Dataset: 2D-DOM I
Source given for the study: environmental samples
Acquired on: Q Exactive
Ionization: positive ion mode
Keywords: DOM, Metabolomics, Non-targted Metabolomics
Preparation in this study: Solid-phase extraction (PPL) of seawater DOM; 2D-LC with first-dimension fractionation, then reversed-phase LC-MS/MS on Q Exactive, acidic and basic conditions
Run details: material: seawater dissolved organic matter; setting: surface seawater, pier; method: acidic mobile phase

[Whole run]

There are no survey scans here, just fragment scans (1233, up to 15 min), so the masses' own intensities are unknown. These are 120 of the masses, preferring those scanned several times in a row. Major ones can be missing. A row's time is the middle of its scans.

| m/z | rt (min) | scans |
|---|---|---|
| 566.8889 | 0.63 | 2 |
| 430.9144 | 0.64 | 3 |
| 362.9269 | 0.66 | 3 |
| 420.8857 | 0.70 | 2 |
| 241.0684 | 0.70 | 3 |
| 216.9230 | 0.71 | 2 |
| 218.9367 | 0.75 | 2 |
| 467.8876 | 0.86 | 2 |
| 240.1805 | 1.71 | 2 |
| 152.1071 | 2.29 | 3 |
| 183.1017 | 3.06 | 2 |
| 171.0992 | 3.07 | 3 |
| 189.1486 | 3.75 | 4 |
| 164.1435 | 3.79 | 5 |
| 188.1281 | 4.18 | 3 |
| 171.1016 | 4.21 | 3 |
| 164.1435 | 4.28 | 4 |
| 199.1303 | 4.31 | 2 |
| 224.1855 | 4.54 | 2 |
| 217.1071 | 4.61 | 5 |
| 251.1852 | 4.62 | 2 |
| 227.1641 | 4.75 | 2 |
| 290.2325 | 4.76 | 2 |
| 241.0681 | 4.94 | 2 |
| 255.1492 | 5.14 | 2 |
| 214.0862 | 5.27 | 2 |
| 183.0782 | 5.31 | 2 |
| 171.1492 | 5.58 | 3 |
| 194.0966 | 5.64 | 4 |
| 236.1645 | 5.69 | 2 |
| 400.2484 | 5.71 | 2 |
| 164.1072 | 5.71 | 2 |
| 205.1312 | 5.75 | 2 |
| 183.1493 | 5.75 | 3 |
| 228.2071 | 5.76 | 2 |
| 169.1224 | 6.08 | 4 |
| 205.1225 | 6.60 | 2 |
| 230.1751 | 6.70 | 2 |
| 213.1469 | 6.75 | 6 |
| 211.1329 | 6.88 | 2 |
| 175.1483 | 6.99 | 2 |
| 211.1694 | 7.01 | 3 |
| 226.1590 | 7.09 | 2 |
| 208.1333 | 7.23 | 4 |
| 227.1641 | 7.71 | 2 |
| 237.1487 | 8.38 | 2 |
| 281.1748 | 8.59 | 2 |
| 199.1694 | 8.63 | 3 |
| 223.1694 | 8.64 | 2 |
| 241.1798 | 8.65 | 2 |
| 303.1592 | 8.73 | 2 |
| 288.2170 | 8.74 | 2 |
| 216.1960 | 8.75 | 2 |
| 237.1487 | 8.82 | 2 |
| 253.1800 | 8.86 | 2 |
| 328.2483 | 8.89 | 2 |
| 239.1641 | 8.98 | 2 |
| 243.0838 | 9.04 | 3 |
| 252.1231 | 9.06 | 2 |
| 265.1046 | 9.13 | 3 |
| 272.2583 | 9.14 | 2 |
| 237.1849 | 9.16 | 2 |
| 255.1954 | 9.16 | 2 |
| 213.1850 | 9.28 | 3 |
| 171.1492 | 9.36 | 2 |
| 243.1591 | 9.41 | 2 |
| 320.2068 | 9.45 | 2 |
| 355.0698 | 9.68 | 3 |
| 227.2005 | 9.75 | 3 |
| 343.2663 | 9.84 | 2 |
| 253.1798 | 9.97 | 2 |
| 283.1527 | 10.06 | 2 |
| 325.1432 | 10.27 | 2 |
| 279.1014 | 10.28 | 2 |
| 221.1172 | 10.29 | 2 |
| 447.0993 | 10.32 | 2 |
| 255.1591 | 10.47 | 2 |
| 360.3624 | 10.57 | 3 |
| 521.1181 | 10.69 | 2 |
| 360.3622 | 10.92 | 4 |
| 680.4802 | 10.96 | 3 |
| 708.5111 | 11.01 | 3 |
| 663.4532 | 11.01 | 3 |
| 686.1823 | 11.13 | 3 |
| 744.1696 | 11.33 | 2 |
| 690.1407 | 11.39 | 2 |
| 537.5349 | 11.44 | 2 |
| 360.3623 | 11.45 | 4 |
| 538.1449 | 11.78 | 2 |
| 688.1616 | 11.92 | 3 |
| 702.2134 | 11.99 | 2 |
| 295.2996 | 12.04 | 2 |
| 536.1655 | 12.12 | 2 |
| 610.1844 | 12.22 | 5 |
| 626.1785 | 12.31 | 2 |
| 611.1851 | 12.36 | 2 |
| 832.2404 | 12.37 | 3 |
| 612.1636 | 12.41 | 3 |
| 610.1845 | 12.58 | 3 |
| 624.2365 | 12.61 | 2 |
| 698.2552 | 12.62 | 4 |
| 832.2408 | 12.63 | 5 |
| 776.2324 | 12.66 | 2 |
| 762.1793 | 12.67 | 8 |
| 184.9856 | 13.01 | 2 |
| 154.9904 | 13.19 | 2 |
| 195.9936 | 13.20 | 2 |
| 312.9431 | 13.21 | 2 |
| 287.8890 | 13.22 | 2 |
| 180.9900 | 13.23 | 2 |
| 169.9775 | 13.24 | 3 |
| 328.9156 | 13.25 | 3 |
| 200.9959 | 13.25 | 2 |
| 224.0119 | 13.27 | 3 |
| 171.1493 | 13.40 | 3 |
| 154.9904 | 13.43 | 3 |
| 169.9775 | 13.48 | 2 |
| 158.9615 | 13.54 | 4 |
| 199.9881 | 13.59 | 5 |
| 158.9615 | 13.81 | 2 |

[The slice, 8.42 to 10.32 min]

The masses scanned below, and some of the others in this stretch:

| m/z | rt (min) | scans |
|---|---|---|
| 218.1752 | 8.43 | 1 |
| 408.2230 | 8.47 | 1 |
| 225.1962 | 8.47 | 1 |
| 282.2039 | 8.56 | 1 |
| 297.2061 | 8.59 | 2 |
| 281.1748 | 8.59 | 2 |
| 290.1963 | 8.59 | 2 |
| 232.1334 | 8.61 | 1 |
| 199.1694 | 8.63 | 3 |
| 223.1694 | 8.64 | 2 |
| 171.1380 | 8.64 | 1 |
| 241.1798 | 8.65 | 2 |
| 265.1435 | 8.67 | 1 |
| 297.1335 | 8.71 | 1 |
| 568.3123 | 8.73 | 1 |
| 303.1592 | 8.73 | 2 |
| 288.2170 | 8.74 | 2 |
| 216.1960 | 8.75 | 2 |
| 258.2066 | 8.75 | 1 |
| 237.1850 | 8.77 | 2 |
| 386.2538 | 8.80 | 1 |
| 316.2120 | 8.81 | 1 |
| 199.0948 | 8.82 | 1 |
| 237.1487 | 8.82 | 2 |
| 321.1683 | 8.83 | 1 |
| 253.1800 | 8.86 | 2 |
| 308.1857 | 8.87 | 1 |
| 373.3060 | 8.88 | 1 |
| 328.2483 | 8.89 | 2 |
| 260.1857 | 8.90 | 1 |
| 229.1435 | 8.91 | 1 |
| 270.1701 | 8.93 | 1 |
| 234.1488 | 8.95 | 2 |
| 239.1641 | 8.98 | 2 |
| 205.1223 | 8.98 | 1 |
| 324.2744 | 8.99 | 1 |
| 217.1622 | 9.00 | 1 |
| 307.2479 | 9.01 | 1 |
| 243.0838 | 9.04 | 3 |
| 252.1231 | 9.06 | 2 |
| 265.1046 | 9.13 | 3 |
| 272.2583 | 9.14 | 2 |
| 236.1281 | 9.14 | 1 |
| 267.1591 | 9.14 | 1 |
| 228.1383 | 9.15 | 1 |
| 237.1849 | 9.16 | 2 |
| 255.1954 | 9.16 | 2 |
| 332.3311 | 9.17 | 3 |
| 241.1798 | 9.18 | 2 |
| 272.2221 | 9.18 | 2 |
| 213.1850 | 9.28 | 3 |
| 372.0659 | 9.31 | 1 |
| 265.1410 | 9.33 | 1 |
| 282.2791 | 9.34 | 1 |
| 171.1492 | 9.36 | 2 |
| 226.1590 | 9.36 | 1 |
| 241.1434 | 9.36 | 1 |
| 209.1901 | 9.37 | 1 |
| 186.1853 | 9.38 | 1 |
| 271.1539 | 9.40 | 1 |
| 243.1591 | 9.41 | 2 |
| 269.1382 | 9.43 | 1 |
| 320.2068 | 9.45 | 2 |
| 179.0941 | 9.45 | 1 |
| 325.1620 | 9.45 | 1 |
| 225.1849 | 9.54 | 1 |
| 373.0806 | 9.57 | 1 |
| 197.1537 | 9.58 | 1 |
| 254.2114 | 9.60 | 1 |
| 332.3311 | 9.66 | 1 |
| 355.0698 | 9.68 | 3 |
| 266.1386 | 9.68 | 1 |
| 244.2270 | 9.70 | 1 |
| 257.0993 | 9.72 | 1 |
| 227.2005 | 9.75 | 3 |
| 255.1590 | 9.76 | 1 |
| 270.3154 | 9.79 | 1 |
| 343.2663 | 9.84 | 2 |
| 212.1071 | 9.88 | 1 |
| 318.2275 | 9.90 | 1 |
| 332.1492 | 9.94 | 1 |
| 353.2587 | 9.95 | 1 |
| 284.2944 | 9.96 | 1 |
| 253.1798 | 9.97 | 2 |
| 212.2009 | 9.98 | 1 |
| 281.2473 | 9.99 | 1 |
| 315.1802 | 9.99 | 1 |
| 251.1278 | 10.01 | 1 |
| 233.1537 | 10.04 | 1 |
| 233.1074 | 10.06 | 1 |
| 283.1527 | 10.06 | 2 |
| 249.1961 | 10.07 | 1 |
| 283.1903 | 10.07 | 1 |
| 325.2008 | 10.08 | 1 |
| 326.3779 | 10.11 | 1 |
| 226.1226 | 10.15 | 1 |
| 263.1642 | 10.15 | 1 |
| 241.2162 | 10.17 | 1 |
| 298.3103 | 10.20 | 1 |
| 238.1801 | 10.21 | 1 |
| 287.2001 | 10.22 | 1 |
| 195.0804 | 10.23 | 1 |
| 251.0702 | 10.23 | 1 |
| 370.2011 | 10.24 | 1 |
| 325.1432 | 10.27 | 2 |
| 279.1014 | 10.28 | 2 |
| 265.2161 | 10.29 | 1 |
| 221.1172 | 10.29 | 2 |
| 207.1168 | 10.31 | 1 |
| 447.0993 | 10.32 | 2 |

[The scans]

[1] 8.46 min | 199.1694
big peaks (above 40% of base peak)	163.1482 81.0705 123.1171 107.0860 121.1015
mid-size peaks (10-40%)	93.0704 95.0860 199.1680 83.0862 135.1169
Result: Composition C12H23O2+; not identified further.
Assigned peaks:
  199.1680 C12H23O2+ precursor
  163.1482 C12H19+ (2 H2O lost)
  135.1169 C10H15+
  123.1171 C9H15+ (C3H8O2 lost)
  121.1015 C9H13+
  107.0860 C8H11+
  95.0860 C7H11+ (C5H12O2 lost)
  93.0704 C7H9+
  83.0862 C6H11+ (C6H12O2 lost)
  81.0705 C6H9+ (C6H14O2 lost)

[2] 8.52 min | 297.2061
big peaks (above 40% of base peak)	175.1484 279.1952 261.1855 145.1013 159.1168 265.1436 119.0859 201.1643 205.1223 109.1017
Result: Level 4: C17H29O4+.
Assigned peaks:
  279.1952 C17H27O3+ (H2O lost)
  261.1855 C17H25O2+ (2 H2O lost)
  201.1643 C15H21+
  175.1484 C13H19+ (C4H10O4 lost)
  159.1168 C12H15+
  145.1013 C11H13+
  119.0859 C9H11+ (C8H18O4 lost)
  109.1017 C8H13+ (C9H16O4 lost)

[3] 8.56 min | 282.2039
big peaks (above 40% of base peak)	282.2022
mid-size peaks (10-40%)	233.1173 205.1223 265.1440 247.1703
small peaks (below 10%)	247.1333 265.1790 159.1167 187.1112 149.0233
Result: Losses from the precursor: NH3 to 265.1790. No confident formula. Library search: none.

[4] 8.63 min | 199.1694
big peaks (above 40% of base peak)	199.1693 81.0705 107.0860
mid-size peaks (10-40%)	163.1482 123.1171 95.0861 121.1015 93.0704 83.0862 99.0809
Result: Composition C12H23O2+; not identified further.
Assigned peaks:
  199.1693 C12H23O2+ precursor
  163.1482 C12H19+ (2 H2O lost)
  123.1171 C9H15+ (C3H8O2 lost)
  121.1015 C9H13+
  107.0860 C8H11+
  99.0809 C6H11O+ (C6H12O lost)
  95.0861 C7H11+ (C5H12O2 lost)
  93.0704 C7H9+
  83.0862 C6H11+ (C6H12O2 lost)
  81.0705 C6H9+ (C6H14O2 lost)

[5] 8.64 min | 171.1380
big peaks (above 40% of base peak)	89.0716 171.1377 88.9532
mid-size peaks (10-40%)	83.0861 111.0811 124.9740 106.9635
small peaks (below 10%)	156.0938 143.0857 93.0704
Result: C10H19O2+; most likely C10H18O2 as [M+H]+. No structure assigned.

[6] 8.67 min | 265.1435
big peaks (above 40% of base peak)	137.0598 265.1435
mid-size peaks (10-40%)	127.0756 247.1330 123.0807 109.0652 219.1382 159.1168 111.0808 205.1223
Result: Composition C15H21O4+; not identified further.
Assigned peaks:
  265.1435 C15H21O4+ precursor
  247.1330 C15H19O3+ (H2O lost)
  219.1382 C14H19O2+ (CH2O2 lost)
  205.1223 C13H17O2+ (C2H4O2 lost)
  159.1168 C12H15+ (C3H6O4 lost)
  137.0598 C8H9O2+ (C7H12O2 lost)
  127.0756 C7H11O2+ (C8H10O2 lost)
  123.0807 C8H11O+ (C7H10O3 lost)
  111.0808 C7H11O+ (C8H10O3 lost)
  109.0652 C7H9O+ (C8H12O3 lost)

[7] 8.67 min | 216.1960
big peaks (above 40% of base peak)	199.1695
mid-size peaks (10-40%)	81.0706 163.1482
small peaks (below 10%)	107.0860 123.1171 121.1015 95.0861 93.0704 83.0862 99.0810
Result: Composition C12H26NO2+; not identified further. Likely class: Organooxygen compounds.
Assigned peaks:
  199.1695 C12H23O2+ (NH3 lost)
  163.1482 C12H19+ (2 H2O + NH3 lost)
  123.1171 C9H15+
  121.1015 C9H13+
  107.0860 C8H11+
  95.0861 C7H11+
  93.0704 C7H9+
  81.0706 C6H9+

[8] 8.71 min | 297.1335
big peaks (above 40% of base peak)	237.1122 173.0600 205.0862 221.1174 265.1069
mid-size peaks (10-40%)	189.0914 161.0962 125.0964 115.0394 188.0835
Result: C15H21O6+; most likely C15H20O6 as [M+H]+. No structure assigned.
Assigned peaks:
  265.1069 C14H17O5+ (CH4O lost)
  237.1122 C13H17O4+ (C2H4O2 lost)
  221.1174 C13H17O3+ (C2H4O3 lost)
  205.0862 C12H13O3+ (C3H8O3 lost)
  189.0914 C12H13O2+ (C3H8O4 lost)
  188.0835 C12H12O2+•
  161.0962 C11H13O+ (C4H8O5 lost)
  125.0964 C8H13O+ (C7H8O5 lost)
  115.0394 C5H7O3+ (C10H14O3 lost)

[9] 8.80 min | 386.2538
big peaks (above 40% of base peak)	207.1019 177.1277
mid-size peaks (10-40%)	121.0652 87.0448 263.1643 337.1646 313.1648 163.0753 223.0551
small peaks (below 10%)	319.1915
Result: Formula candidates: C20H36NO6+, score 0.55. Assuming C20H36NO6+: peaks explained: 319.1915 C19H27O4+, 313.1648 C16H25O6+, 207.1019 C12H15O3+, 177.1277 C12H17O+, 163.0753 C10H11O2+, 121.0652 C8H9O+, 87.0448 C4H7O2+. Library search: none.

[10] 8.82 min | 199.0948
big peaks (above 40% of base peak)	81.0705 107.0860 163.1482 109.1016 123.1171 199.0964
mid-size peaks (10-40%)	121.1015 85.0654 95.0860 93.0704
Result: Ion formula probably C10H15O4+.
Assigned peaks:
  199.0964 C10H15O4+ precursor
  121.1015 C9H13+ (CH2O4 lost)
  109.1016 C8H13+ (C2H2O4 lost)
  107.0860 C8H11+ (C2H4O4 lost)
  95.0860 C7H11+ (C3H4O4 lost)
  93.0704 C7H9+ (C3H6O4 lost)
  85.0654 C5H9O+ (C5H6O3 lost)
  81.0705 C6H9+ (C4H6O4 lost)

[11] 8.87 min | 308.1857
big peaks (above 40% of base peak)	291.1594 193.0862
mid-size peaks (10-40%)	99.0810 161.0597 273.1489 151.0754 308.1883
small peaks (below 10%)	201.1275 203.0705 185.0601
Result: C17H26NO4+; most likely C17H22O4 as [M+NH4]+. No structure assigned.
Assigned peaks:
  308.1883 C17H26NO4+ precursor
  291.1594 C17H23O4+ (NH3 lost)
  273.1489 C17H21O3+ (H2O + NH3 lost)
  201.1275 C14H17O+ (C3H9NO3 lost)
  193.0862 C11H13O3+ (C6H13NO lost)
  161.0597 C10H9O2+ (C7H17NO2 lost)
  151.0754 C9H11O2+ (C8H15NO2 lost)
  99.0810 C6H11O+

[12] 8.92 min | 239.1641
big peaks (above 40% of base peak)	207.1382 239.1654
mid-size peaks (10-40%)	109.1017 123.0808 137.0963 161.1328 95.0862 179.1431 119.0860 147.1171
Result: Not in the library, but it fragments like Methyl jasmonate (CCC=CCC1C(=O)CCC1CC(=O)OC) offset by +14.0157 = +CH2. That gives C14H22O3 ([M+H]+). The scaffold is a hypothesis.
Assigned peaks:
  239.1654 C14H23O3+ precursor
  207.1382 C13H19O2+ (CH4O lost)
  179.1431 C12H19O+ (C2H4O2 lost)
  161.1328 C12H17+ (C2H6O3 lost)
  147.1171 C11H15+ (C3H8O3 lost)
  137.0963 C9H13O+ (C5H10O2 lost)
  123.0808 C8H11O+ (C6H12O2 lost)
  119.0860 C9H11+ (C5H12O3 lost)
  109.1017 C8H13+ (C6H10O3 lost)
  95.0862 C7H11+ (C7H12O3 lost)

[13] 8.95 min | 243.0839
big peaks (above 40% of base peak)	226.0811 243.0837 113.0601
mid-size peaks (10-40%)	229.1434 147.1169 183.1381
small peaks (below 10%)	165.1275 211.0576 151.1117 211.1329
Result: C15H15OS+; most likely C15H14OS as [M+H]+. No structure assigned. This scan alone may not settle the call.
Assigned peaks:
  243.0837 C15H15OS+ precursor
  226.0811 C15H14S+•
  211.0576 C14H11S+ (CH4O lost)
Candidates for C15H14OS [M+H]+, with the chance of each:
  0.08 9,9-dimethylthioxanthene 10-oxide, CC1(C)c2ccccc2S(=O)c2ccccc21
  0.06 2,7-dimethyl-9H-thioxanthene 10-oxide, Cc1ccc2c(c1)Cc1cc(C)ccc1S2=O
  0.03 2-ethyl-8-methyldibenzothiophene 5-oxide, CCc1ccc2c(c1)-c1cc(C)ccc1S2=O
  0.03 1,2-dimethyl-9H-thioxanthene 10-oxide, Cc1ccc2c(c1C)Cc1ccccc1S2=O
  0.80 not listed

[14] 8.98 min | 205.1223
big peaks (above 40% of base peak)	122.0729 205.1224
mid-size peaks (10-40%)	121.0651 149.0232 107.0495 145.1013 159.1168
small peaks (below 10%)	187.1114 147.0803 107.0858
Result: Composition C13H17O2+; not identified further.
Assigned peaks:
  205.1224 C13H17O2+ precursor
  187.1114 C13H15O+ (H2O lost)
  159.1168 C12H15+ (CH2O2 lost)
  147.0803 C10H11O+ (C3H6O lost)
  145.1013 C11H13+ (C2H4O2 lost)
  122.0729 C8H10O+•
  121.0651 C8H9O+ (C5H8O lost)
  107.0858 C8H11+ (C5H6O2 lost)
  107.0495 C7H7O+ (C6H10O lost)

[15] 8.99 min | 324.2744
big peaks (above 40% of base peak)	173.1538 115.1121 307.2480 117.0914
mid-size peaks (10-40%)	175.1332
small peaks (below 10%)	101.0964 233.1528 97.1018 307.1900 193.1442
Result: C16H38NO5+; most likely C16H34O5 as [M+NH4]+. No structure assigned. Likely class: Organooxygen compounds.
Assigned peaks:
  307.2480 C16H35O5+ (NH3 lost)
  193.1442 C9H21O4+ (C7H17NO lost)
  175.1332 C9H19O3+
  173.1538 C10H21O2+
  117.0914 C6H13O2+
  115.1121 C7H15O+
  101.0964 C6H13O+
  97.1018 C7H13+
Candidates for C16H34O5 [M+NH4]+, with the chance of each:
  0.45 CCCCOCC(C)OCC(C)OCC(C)OCC(C)O
  0.16 3-[3-[3-(3-butoxypropoxy)propoxy]propoxy]propan-1-ol, CCCCOCCCOCCCOCCCOCCCO
  0.04 2-[2-[2-(2-butoxypropoxy)propoxy]propoxy]propan-1-ol, CCCCOC(C)COC(C)COC(C)COC(C)CO
  0.35 not listed

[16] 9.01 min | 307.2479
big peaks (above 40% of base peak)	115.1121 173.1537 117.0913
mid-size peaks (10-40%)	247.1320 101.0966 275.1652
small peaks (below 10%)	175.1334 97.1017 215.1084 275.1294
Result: Comes out with scan 15, and the two masses fit one molecule, C16H34O5, as [M+NH4]+ there and [M+H]+ here. So this ion is probably C16H35O5+.
Assigned peaks:
  175.1334 C9H19O3+ (C7H16O2 lost)
  173.1537 C10H21O2+ (C6H14O3 lost)
  117.0913 C6H13O2+ (C10H22O3 lost)
  115.1121 C7H15O+ (C9H20O4 lost)
  101.0966 C6H13O+
  97.1017 C7H13+

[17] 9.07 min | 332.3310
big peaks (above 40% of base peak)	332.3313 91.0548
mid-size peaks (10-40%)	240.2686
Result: [M]+ of C23H42N: Benzyl-dimethyl-tetradecylammonium, CCCCCCCCCCCCCC[N+](C)(C)Cc1ccccc1, or an isomer much like it. Likely class: Benzene and substituted derivatives.
Assigned peaks:
  332.3313 C23H42N+ precursor
  240.2686 C16H34N+ (C7H8 lost)
  91.0548 C7H7+
Candidates for C23H42N [M]+, with the chance of each:
  0.48 Benzyl-dimethyl-tetradecylammonium, CCCCCCCCCCCCCC[N+](C)(C)Cc1ccccc1
  0.52 not listed

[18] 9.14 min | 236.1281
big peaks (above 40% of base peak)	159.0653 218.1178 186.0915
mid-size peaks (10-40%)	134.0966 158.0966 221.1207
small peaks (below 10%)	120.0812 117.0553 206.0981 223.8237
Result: C13H18NO3+; most likely C13H17NO3 as [M+H]+. No structure assigned.
Assigned peaks:
  218.1178 C13H16NO2+ (H2O lost)
  186.0915 C12H12NO+
  158.0966 C11H12N+ (C2H6O3 lost)
  134.0966 C9H12N+ (C4H6O3 lost)
  120.0812 C8H10N+ (C5H8O3 lost)

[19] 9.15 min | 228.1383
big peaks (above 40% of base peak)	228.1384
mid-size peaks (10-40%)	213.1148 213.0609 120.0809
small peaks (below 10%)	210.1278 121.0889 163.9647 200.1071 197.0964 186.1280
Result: C15H18NO+; most likely C15H17NO as [M+H]+. No structure assigned.
Assigned peaks:
  228.1384 C15H18NO+ precursor
  213.1148 C14H15NO+•
  210.1278 C15H16N+ (H2O lost)
  200.1071 C13H14NO+ (C2H4 lost)
  197.0964 C14H13O+ (CH5N lost)
  186.1280 C13H16N+ (C2H2O lost)
  121.0889 C8H11N+•
  120.0809 C8H10N+ (C7H8O lost)

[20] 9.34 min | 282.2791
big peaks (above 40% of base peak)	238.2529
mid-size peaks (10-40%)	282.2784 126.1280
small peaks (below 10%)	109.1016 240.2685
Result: Composition C18H36NO+; not identified further.
Assigned peaks:
  282.2784 C18H36NO+ precursor
  238.2529 C16H32N+ (C2H4O lost)
  126.1280 C8H16N+ (C10H20O lost)
  109.1016 C8H13+ (C10H23NO lost)

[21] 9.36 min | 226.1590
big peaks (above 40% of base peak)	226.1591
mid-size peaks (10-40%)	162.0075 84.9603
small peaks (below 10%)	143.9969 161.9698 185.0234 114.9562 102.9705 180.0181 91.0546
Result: Ion formula probably C16H20N+. The call may need more than this one scan.

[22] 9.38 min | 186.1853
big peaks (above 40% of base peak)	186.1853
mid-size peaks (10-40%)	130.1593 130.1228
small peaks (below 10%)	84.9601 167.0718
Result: C11H24NO+; most likely C11H23NO as [M+H]+. No structure assigned. Likely class: Carboxylic acids and derivatives.
Assigned peaks:
  186.1853 C11H24NO+ precursor
  130.1593 C8H20N+ (C3H4O lost)
  130.1228 C7H16NO+ (C4H8 lost)
Candidates for C11H23NO [M+H]+, with the chance of each:
  0.31 N,N-dibutylpropanamide, CCCCN(CCCC)C(=O)CC
  0.69 not listed

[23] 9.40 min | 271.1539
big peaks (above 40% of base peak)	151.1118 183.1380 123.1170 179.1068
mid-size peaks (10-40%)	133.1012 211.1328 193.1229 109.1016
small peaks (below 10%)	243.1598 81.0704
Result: Composition C14H23O5+; not identified further.
Assigned peaks:
  243.1598 C13H23O4+ (CO lost)
  211.1328 C12H19O3+ (C2H4O2 lost)
  193.1229 C12H17O2+ (C2H6O3 lost)
  183.1380 C11H19O2+ (C3H4O3 lost)
  179.1068 C11H15O2+ (C3H8O3 lost)
  151.1118 C10H15O+ (C4H8O4 lost)
  133.1012 C10H13+ (C4H10O5 lost)
  123.1170 C9H15+ (C5H8O5 lost)
  109.1016 C8H13+ (C6H10O5 lost)
  81.0704 C6H9+ (C8H14O5 lost)

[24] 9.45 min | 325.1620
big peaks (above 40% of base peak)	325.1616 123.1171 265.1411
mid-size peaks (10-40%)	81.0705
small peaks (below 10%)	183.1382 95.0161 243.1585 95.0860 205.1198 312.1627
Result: C15H26NaO6+; most likely C15H26O6 as [M+Na]+. No structure assigned. Likely class: Carboxylic acids and derivatives.
Assigned peaks:
  325.1616 C15H26NaO6+ precursor
  265.1411 C13H22NaO4+ (C2H4O2 lost)
  183.1382 C11H19O2+ (C4H7NaO4 lost)
  123.1171 C9H15+
  95.0860 C7H11+
  81.0705 C6H9+
Candidates for C15H26O6 [M+Na]+, with the chance of each:
  0.05 (3,6-diacetyloxy-2,4-dimethylheptyl) acetate, CC(=O)OCC(C)C(OC(C)=O)C(C)CC(C)OC(C)=O
  0.04 [(3R,4S,6R)-4,6-diacetyloxy-7-methyloctan-3-yl] acetate, CCC(OC(C)=O)C(CC(OC(C)=O)C(C)C)OC(C)=O
  0.03 CCCCCC(OC(C)=O)C(CCOC(C)=O)OC(C)=O (in silico)
  0.88 not listed

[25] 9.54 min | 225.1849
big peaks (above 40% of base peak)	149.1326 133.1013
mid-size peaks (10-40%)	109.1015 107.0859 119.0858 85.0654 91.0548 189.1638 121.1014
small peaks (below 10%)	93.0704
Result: C14H25O2+; most likely C14H24O2 as [M+H]+. No structure assigned.
Assigned peaks:
  189.1638 C14H21+ (2 H2O lost)
  149.1326 C11H17+ (C3H8O2 lost)
  121.1014 C9H13+ (C5H12O2 lost)
  119.0858 C9H11+
  109.1015 C8H13+ (C6H12O2 lost)
  107.0859 C8H11+ (C6H14O2 lost)
  93.0704 C7H9+ (C7H16O2 lost)
  91.0548 C7H7+
  85.0654 C5H9O+ (C9H16O lost)

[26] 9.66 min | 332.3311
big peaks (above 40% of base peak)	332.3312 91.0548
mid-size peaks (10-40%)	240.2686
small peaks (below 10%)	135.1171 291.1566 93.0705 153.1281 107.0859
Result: Composition C23H42N+; not identified further. Likely class: Benzene and substituted derivatives.
Assigned peaks:
  332.3312 C23H42N+ precursor
  240.2686 C16H34N+ (C7H8 lost)
  135.1171 C10H15+ (C13H27N lost)
  93.0705 C7H9+
  91.0548 C7H7+

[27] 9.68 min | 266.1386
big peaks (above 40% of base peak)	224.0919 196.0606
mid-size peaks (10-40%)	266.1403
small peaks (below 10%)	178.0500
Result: Composition C14H20NO4+; not identified further.
Assigned peaks:
  266.1403 C14H20NO4+ precursor
  224.0919 C11H14NO4+ (C3H6 lost)
  196.0606 C9H10NO4+ (C5H10 lost)

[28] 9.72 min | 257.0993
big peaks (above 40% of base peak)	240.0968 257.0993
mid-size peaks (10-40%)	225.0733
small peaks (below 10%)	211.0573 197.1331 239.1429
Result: C16H17OS+; most likely C16H16OS as [M+H]+. No structure assigned.
Assigned peaks:
  257.0993 C16H17OS+ precursor
  240.0968 C16H16S+•
  225.0733 C15H13S+ (CH4O lost)
  211.0573 C14H11S+ (C2H6O lost)
Candidates for C16H16OS [M+H]+, with the chance of each:
  0.04 3-ethyl-8-methyl-6H-benzo[c]thiochromene 5-oxide, CCc1ccc2c(c1)S(=O)Cc1cc(C)ccc1-2
  0.03 2,9,9-trimethylthioxanthene 10-oxide, Cc1ccc2c(c1)C(C)(C)c1ccccc1S2=O
  0.03 CCc1ccc2c(c1)S(=O)c1cc(CC)ccc1-2 (in silico)
  0.90 not listed

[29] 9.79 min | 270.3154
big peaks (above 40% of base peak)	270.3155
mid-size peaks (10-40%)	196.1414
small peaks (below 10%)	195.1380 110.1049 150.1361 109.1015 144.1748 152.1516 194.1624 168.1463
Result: Fragments with one fitting formula: 144.1748 C9H22N+. No confident formula. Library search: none.

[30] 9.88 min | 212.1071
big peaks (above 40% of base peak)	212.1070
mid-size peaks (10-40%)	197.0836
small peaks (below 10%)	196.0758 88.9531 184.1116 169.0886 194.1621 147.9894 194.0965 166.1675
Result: Composition C14H14NO+; not identified further.
Assigned peaks:
  212.1070 C14H14NO+ precursor
  197.0836 C13H11NO+•
  196.0758 C13H10NO+ (CH4 lost)
  194.0965 C14H12N+ (H2O lost)
  184.1116 C13H14N+ (CO lost)
  169.0886 C12H11N+•

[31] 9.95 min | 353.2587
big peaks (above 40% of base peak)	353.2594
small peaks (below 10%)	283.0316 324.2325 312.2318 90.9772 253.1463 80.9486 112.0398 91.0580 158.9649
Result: Fragments with one fitting formula: 112.0398 C5H6NO2+. No confident formula. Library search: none.

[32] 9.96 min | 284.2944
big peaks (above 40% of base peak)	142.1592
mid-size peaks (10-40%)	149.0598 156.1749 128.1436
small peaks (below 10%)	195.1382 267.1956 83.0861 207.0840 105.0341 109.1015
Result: Composition C18H38NO+; not identified further.
Assigned peaks:
  156.1749 C10H22N+ (C8H16O lost)
  142.1592 C9H20N+ (C9H18O lost)
  128.1436 C8H18N+ (C10H20O lost)
  83.0861 C6H11+

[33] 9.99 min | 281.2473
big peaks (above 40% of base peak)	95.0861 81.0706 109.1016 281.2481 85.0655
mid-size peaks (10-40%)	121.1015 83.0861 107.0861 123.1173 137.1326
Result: Composition C18H33O2+; not identified further. Likely class: Fatty Acyls.
Assigned peaks:
  281.2481 C18H33O2+ precursor
  137.1326 C10H17+ (C8H16O2 lost)
  123.1173 C9H15+ (C9H18O2 lost)
  121.1015 C9H13+ (C9H20O2 lost)
  109.1016 C8H13+ (C10H20O2 lost)
  107.0861 C8H11+ (C10H22O2 lost)
  95.0861 C7H11+ (C11H22O2 lost)
  85.0655 C5H9O+ (C13H24O lost)
  83.0861 C6H11+ (C12H22O2 lost)
  81.0706 C6H9+

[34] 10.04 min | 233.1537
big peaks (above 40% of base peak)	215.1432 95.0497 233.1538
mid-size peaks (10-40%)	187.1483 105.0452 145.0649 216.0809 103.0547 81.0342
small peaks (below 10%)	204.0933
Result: Composition C15H21O2+; not identified further.
Assigned peaks:
  233.1538 C15H21O2+ precursor
  215.1432 C15H19O+ (H2O lost)
  187.1483 C14H19+ (CH2O2 lost)
  145.0649 C10H9O+ (C5H12O lost)
  103.0547 C8H7+ (C7H14O2 lost)
  95.0497 C6H7O+ (C9H14O lost)
  81.0342 C5H5O+ (C10H16O lost)

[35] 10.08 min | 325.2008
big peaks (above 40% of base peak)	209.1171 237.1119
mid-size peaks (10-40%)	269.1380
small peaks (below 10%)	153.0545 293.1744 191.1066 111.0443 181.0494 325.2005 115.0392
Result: Ion formula probably C18H29O5+.
Assigned peaks:
  325.2005 C18H29O5+ precursor
  293.1744 C17H25O4+ (CH4O lost)
  269.1380 C14H21O5+ (C4H8 lost)
  237.1119 C13H17O4+ (C5H12O lost)
  209.1171 C12H17O3+ (C6H12O2 lost)
  191.1066 C12H15O2+ (C6H14O3 lost)
  181.0494 C9H9O4+ (C9H20O lost)
  153.0545 C8H9O3+ (C10H20O2 lost)
  111.0443 C6H7O2+

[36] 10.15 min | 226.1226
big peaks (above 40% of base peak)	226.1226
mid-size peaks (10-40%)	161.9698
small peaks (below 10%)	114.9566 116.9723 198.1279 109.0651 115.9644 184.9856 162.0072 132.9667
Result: Ion formula probably C15H16NO+.

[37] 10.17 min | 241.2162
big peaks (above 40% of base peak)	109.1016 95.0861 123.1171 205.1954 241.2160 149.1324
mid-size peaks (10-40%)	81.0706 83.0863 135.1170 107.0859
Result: C15H29O2+; most likely C15H28O2 as [M+H]+. No structure assigned.
Assigned peaks:
  241.2160 C15H29O2+ precursor
  205.1954 C15H25+ (2 H2O lost)
  123.1171 C9H15+ (C6H14O2 lost)
  109.1016 C8H13+ (C7H16O2 lost)
  107.0859 C8H11+
  95.0861 C7H11+ (C8H18O2 lost)
  83.0863 C6H11+ (C9H18O2 lost)
  81.0706 C6H9+ (C9H20O2 lost)

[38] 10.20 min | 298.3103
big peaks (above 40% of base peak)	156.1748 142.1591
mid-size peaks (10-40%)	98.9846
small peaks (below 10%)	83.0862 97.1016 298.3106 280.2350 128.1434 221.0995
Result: Composition C19H40NO+; not identified further.
Assigned peaks:
  298.3106 C19H40NO+ precursor
  156.1748 C10H22N+ (C9H18O lost)
  142.1591 C9H20N+ (C10H20O lost)
  83.0862 C6H11+

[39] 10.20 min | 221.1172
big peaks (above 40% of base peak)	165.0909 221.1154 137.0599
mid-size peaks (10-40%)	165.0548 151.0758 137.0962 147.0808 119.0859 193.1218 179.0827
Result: Losses from the precursor: CO to 193.1218, C4H8 to 165.0548. Formula candidates: C13H17O3+, score 0.88. Assuming C13H17O3+: fragments: 193.1218 C12H17O2+, 165.0909 C10H13O2+, 165.0548 C9H9O3+, 151.0758 C9H11O2+, 147.0808 C10H11O+, 137.0962 C9H13O+, 137.0599 C8H9O2+, 119.0859 C9H11+. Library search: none.

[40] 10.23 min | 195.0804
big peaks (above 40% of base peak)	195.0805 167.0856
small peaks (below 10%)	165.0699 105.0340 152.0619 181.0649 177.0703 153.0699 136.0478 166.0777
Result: Composition C14H11O+; not identified further.
Assigned peaks:
  195.0805 C14H11O+ precursor
  181.0649 C13H9O+ (CH2 lost)
  177.0703 C14H9+ (H2O lost)
  167.0856 C13H11+ (CO lost)
  165.0699 C13H9+ (CH2O lost)
  153.0699 C12H9+ (C2H2O lost)
  152.0619 C12H8+•
  105.0340 C7H5O+ (C7H6 lost)

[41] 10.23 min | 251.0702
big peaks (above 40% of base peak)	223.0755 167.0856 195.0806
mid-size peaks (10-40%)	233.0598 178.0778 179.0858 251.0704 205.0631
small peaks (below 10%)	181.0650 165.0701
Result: Level 3: related to the [M+H-H2O]+ ion of 2',5'-dihydroxychalcone, O=C(C=Cc1ccccc1)c1cc(O)ccc1O, with +CO (+27.9949 Da). Ion formula C16H11O3+. The link is tentative.
Assigned peaks:
  251.0704 C16H11O3+ precursor
  223.0755 C15H11O2+ (CO lost)
  195.0806 C14H11O+ (C2O2 lost)
  181.0650 C13H9O+ (C3H2O2 lost)
  179.0858 C14H11+ (C2O3 lost)
  178.0778 C14H10+•
  167.0856 C13H11+ (C3O3 lost)
  165.0701 C13H9+ (C3H2O3 lost)

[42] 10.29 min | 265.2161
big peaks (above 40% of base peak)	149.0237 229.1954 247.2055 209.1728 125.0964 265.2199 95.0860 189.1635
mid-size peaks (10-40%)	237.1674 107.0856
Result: Composition C17H29O2+; not identified further.
Assigned peaks:
  265.2199 C17H29O2+ precursor
  247.2055 C17H27O+ (H2O lost)
  229.1954 C17H25+ (2 H2O lost)
  189.1635 C14H21+ (C3H8O2 lost)
  125.0964 C8H13O+ (C9H16O lost)
  107.0856 C8H11+ (C9H18O2 lost)
  95.0860 C7H11+ (C10H18O2 lost)
Candidates for C17H28O2 [M+H]+, with the chance of each:
  0.16 Cedryl acetate, CC(=O)OC1(C)CCC23CC1C(C)(C)C2CCC3C
  0.03 CC12CCC3C(C)(C)C(O)CCC3(C)C1CCC2=O
  0.81 not listed

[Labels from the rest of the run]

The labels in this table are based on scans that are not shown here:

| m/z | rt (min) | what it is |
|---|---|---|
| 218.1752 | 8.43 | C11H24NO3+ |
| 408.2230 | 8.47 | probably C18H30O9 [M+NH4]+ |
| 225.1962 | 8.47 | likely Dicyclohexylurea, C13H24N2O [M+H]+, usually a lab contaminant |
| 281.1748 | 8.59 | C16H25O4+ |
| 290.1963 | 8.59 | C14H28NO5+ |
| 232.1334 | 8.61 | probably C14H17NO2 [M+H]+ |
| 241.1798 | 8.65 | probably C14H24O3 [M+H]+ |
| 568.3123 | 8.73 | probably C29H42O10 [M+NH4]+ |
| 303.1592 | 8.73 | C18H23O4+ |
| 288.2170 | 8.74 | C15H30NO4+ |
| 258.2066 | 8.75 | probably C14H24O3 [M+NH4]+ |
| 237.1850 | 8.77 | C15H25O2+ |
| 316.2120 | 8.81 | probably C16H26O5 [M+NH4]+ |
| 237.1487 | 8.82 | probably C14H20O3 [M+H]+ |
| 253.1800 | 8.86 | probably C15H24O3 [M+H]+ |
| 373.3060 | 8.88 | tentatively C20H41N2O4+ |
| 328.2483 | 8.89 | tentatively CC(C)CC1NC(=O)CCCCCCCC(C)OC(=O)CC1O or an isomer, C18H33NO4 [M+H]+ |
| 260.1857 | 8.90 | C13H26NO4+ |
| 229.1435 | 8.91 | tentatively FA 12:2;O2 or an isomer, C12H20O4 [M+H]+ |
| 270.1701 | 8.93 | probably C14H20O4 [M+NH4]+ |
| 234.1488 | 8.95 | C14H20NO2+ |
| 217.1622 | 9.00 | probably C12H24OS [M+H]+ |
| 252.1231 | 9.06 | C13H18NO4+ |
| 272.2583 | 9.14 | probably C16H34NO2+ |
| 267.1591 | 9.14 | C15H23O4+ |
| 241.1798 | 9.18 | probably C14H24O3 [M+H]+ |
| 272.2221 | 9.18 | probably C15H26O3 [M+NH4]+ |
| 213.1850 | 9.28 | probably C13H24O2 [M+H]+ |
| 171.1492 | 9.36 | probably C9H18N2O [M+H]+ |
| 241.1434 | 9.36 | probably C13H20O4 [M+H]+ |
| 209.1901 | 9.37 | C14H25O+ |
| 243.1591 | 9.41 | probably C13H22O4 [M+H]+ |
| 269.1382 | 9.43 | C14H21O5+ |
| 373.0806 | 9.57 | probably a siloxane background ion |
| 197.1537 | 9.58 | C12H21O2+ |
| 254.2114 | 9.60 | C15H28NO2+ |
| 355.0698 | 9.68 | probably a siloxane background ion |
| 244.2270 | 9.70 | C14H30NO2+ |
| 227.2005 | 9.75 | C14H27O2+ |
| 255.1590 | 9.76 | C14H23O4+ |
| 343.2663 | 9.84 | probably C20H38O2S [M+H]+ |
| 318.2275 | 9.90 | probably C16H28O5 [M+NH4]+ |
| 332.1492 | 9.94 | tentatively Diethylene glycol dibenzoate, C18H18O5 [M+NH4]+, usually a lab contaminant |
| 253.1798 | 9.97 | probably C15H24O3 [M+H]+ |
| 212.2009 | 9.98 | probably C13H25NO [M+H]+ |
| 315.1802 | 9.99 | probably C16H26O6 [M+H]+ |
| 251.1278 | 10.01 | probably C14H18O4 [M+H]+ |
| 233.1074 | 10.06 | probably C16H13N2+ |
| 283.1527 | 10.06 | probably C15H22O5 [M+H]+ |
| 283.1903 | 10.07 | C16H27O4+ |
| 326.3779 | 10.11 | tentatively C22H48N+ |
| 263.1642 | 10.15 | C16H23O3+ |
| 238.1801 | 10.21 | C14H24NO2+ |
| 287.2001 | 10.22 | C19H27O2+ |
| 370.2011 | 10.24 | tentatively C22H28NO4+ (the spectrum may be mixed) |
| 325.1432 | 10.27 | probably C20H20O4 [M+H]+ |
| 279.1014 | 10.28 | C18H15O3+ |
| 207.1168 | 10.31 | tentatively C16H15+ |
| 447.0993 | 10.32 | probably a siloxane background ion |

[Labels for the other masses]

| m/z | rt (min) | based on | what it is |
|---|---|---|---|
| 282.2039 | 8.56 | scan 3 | unassigned |
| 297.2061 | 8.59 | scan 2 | C17H29O4+ |
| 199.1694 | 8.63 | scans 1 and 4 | C12H23O2+ |
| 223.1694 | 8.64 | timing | probably [M+H-H2O]+ of the molecule that gives 241.1798 (C14H24O3) |
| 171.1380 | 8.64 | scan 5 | probably C10H18O2 [M+H]+ |
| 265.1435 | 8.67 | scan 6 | C15H21O4+ |
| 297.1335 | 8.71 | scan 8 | probably C15H20O6 [M+H]+ |
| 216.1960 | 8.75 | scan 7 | C12H26NO2+ |
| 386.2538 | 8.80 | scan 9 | unassigned |
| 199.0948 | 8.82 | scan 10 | tentatively C10H15O4+ |
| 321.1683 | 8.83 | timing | probably [M+Na]+ of the molecule that gives 316.2120 (C16H26O5) |
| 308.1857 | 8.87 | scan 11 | probably C17H22O4 [M+NH4]+ |
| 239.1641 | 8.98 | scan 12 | probably C14H22O3 [M+H]+ |
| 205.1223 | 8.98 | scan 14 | C13H17O2+ |
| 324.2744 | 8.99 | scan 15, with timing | probably [M+NH4]+ of the molecule that gives 307.2479 (C16H34O5) |
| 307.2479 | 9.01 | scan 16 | probably C16H34O5 [M+H]+ |
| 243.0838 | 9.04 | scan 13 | probably C15H14OS [M+H]+ |
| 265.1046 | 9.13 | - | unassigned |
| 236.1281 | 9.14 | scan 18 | probably C13H17NO3 [M+H]+ |
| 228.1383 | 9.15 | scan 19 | probably C15H17NO [M+H]+ |
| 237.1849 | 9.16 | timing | probably [M+H-H2O]+ of the molecule that gives 272.2221 (C15H26O3) |
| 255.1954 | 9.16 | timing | probably [M+H]+ of the molecule that gives 272.2221 (C15H26O3) |
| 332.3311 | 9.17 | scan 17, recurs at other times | Benzyl-dimethyl-tetradecylammonium or an isomer, C23H42N [M]+, usually a lab contaminant (perhaps background, or a peak's tail) |
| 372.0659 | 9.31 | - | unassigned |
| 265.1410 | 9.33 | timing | probably [M+Na]+ of the molecule that gives 243.1591 (C13H22O4) |
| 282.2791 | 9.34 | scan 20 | C18H36NO+ |
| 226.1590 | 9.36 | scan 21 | tentatively C16H20N+ |
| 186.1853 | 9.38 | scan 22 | probably C11H23NO [M+H]+ |
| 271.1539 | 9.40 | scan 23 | C14H23O5+ |
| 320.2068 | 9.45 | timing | probably [M+NH4]+ of the molecule that gives 325.1620 (C15H26O6) |
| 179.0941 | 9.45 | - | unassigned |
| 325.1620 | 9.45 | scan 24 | probably C15H26O6 [M+Na]+ |
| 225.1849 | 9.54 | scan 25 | probably C14H24O2 [M+H]+ |
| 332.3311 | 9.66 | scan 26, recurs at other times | C23H42N+ (perhaps background, or a peak's tail) |
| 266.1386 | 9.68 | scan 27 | C14H20NO4+ |
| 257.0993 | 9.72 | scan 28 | probably C16H16OS [M+H]+ |
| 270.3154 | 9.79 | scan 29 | unassigned |
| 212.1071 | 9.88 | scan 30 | C14H14NO+ |
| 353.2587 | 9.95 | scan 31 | unassigned |
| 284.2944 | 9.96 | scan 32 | C18H38NO+ |
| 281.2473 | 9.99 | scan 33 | C18H33O2+ |
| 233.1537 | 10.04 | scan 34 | C15H21O2+ |
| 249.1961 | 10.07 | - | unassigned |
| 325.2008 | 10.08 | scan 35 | tentatively C18H29O5+ |
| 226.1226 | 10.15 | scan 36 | tentatively C15H16NO+ |
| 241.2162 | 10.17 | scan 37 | probably C15H28O2 [M+H]+ |
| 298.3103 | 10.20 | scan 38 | C19H40NO+ |
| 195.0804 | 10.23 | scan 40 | C14H11O+ |
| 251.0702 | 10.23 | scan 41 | C16H11O3+ |
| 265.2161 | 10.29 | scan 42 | C17H29O2+ |
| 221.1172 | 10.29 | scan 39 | unassigned |

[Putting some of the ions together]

- At 8.65 min, 2 masses probably come from one molecule, C14H24O3: 241.1798 [M+H]+ and 223.1694 [M+H-H2O]+.
- At 8.81 min, 2 masses probably come from one molecule, C16H26O5: 316.2120 [M+NH4]+ and 321.1683 [M+Na]+.
- At 9.01 min, 2 masses probably come from one molecule, C16H34O5: 307.2479 [M+H]+ and 324.2744 [M+NH4]+.
- At 9.18 min, 3 masses probably come from one molecule, C15H26O3: 272.2221 [M+NH4]+, 255.1954 [M+H]+ and 237.1849 [M+H-H2O]+.
- At 9.41 min, 2 masses probably come from one molecule, C13H22O4: 243.1591 [M+H]+ and 265.1410 [M+Na]+.
- At 9.45 min, 2 masses probably come from one molecule, C15H26O6: 325.1620 [M+Na]+ and 320.2068 [M+NH4]+.